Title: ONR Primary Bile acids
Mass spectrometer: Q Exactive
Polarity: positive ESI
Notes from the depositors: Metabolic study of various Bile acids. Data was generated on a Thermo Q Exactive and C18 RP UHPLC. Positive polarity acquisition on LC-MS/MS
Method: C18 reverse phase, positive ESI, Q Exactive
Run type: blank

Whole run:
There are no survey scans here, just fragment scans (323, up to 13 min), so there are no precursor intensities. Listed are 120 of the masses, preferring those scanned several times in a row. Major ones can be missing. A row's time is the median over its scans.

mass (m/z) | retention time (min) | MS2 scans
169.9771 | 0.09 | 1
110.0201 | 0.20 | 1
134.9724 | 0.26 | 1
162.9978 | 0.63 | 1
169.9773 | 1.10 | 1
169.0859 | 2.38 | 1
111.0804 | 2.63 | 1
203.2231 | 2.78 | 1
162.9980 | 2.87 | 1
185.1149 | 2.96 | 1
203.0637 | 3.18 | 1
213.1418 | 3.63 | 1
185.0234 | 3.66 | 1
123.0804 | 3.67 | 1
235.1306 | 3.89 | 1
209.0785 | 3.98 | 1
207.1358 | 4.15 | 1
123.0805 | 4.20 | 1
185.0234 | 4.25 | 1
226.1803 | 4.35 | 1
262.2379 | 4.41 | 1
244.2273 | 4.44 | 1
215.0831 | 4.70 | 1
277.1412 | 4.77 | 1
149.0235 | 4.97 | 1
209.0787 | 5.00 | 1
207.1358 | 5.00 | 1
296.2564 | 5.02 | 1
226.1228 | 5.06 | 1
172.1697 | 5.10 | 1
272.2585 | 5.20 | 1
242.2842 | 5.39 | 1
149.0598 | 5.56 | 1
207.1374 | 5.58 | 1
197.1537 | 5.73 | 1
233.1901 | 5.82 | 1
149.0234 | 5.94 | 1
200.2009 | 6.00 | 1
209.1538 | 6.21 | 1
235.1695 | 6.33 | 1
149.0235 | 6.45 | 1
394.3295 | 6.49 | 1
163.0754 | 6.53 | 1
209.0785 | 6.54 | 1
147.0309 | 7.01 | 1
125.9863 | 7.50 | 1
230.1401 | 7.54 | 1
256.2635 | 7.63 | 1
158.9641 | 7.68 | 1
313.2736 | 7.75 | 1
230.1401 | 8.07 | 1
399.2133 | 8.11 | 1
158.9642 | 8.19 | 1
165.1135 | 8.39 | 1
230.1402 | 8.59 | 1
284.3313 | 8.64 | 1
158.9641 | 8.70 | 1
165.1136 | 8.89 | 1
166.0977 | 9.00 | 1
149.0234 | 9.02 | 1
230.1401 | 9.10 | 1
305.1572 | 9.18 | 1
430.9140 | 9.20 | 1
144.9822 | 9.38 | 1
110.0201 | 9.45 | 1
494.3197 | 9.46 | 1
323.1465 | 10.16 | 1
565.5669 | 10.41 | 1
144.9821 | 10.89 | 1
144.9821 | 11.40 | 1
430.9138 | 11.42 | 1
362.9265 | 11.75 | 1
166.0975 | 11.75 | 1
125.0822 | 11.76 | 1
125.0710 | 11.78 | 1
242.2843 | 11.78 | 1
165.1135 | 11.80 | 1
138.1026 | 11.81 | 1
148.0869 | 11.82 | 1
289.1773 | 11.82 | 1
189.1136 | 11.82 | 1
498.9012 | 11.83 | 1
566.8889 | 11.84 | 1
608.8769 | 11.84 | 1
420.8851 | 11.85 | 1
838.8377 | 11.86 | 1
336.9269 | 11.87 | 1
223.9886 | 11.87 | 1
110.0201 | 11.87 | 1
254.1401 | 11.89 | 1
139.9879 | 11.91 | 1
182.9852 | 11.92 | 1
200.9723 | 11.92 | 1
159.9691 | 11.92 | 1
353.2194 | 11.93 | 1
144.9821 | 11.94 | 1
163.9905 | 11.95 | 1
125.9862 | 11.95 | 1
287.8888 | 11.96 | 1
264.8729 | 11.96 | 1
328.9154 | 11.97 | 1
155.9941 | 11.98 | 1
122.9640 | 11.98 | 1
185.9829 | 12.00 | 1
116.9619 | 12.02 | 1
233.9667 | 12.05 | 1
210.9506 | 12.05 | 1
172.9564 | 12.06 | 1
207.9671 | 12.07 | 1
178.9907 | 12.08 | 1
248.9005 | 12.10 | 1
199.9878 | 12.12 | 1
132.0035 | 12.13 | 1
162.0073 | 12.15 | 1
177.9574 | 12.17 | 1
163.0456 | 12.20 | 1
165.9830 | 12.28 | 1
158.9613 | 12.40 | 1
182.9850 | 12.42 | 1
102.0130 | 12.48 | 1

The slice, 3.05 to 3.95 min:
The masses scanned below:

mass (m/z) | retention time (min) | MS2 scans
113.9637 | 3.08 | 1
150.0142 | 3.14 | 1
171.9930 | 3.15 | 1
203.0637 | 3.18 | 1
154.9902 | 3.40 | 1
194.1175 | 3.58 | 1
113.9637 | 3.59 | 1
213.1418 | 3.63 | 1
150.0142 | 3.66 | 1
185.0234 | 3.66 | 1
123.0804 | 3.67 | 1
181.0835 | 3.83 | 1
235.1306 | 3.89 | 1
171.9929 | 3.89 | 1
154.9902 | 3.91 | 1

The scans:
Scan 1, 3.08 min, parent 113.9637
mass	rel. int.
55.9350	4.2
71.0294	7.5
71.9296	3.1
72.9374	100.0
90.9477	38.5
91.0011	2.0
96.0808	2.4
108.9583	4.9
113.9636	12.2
Likely iron adduct ion: FeC2H4NO+.

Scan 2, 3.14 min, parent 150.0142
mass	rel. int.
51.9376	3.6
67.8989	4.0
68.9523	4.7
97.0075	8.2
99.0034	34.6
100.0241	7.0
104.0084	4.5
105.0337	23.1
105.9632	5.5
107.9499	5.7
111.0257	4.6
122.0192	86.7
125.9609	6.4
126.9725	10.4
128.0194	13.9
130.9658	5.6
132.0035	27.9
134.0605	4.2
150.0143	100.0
Likely magnesium adduct ion: MgC4H7O3Na+.

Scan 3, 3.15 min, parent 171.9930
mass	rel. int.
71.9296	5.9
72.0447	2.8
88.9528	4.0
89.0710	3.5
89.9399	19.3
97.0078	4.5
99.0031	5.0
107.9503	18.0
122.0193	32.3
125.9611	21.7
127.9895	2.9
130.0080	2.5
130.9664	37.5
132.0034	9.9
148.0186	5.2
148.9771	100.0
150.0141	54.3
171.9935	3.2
Likely inorganic or metal-containing ion.

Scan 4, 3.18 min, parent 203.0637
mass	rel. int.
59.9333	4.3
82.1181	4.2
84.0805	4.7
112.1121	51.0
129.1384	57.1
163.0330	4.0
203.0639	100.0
No annotation.

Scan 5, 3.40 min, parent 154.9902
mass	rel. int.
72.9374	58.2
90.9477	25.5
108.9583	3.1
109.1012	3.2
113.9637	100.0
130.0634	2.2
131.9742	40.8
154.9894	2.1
Likely inorganic or metal-containing ion.

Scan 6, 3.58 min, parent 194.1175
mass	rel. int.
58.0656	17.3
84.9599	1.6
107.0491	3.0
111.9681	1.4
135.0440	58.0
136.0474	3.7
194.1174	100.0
Tentatively (4-carboxyphenyl)methyl-trimethylazanium, C[N+](C)(C)Cc1ccc(C(=O)O)cc1 (C11H16NO2, [M]+).
Annotated peaks: 58.0656 = C3H8N+; 107.0491 = C7H7O+ loss of C4H9NO; 135.0440 = C8H7O2+ loss of C3H9N; 194.1174 = precursor
Possible structures for C11H16NO2 [M]+ (probability): (4-carboxyphenyl)methyl-trimethylazanium, C[N+](C)(C)Cc1ccc(C(=O)O)cc1 (0.58); (3-carboxyphenyl)methyl-trimethylazanium, C[N+](C)(C)Cc1cccc(C(=O)O)c1 (0.06); none of these (0.36)

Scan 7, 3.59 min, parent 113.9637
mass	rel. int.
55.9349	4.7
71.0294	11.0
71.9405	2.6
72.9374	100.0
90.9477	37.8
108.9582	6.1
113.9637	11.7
Likely iron adduct ion: FeC2H4NO+.

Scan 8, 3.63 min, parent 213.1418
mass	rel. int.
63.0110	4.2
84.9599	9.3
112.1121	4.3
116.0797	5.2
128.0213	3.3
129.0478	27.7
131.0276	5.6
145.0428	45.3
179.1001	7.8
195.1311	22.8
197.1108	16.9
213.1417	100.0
Losses from the precursor: H2O to 195.1311.

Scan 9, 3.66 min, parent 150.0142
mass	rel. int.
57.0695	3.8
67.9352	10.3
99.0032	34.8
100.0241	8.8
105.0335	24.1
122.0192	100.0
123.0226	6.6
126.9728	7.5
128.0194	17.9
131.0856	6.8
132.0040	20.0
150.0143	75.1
Likely magnesium adduct ion: MgC4H7O3Na+.

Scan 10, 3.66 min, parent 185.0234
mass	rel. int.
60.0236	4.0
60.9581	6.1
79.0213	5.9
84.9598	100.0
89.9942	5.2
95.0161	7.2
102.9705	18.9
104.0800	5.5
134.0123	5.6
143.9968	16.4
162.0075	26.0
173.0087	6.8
Likely calcium adduct ion: CaC5H9N2O3+.

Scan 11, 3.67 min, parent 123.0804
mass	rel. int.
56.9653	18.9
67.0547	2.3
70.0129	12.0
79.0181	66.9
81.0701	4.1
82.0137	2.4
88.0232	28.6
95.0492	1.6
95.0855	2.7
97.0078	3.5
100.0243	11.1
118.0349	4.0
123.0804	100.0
Likely formula C8H10O ([M+H]+, ion C8H11O+).

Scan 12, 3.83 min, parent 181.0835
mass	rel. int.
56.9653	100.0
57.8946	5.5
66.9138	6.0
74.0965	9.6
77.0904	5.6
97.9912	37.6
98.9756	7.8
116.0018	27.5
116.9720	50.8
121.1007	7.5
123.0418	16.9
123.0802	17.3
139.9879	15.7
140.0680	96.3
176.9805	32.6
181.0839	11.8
Best ion formula, uncertain: C8H14NaO3+. This spectrum alone may not be enough to confirm it. Much of the strong signal is not assigned to this ion.

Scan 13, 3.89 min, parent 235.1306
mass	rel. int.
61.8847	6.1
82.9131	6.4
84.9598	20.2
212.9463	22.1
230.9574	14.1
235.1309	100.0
Best ion formula, uncertain: C12H20NaO3+. This ion alone may not settle the call.

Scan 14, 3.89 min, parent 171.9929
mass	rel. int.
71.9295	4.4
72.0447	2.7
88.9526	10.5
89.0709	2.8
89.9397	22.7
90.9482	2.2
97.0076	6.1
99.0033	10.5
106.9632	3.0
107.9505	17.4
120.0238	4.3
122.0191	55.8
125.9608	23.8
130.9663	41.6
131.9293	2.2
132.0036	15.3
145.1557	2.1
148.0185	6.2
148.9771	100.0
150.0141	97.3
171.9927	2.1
Likely inorganic or metal-containing ion.

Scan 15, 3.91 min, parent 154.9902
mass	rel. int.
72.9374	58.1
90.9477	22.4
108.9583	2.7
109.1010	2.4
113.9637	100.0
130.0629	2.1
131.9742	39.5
Likely inorganic or metal-containing ion.

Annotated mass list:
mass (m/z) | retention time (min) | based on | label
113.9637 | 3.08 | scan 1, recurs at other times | probably an iron adduct ion (perhaps background, or a peak's tail)
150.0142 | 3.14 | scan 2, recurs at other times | probably a magnesium adduct ion (perhaps background, or a peak's tail)
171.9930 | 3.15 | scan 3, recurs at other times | probably an inorganic or metal-containing ion (perhaps background, or a peak's tail)
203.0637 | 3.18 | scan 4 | unlabelled
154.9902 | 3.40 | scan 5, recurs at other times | probably an inorganic or metal-containing ion (perhaps background, or a peak's tail)
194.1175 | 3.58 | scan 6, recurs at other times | tentatively (4-carboxyphenyl)methyl-trimethylazanium, C11H16NO2 [M]+, usually a lab contaminant (perhaps background, or a peak's tail)
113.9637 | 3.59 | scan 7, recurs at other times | probably an iron adduct ion (perhaps background, or a peak's tail)
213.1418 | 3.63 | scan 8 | unlabelled
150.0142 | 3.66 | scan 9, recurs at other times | probably a magnesium adduct ion (perhaps background, or a peak's tail)
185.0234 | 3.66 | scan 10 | probably a calcium adduct ion
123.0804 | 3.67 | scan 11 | probably C8H10O [M+H]+
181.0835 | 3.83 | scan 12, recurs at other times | tentatively C8H14NaO3+ (the spectrum may be mixed) (perhaps background, or a peak's tail)
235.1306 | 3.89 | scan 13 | tentatively C12H20NaO3+
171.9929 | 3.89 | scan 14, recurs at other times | probably an inorganic or metal-containing ion (perhaps background, or a peak's tail)
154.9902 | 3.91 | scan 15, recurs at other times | probably an inorganic or metal-containing ion (perhaps background, or a peak's tail)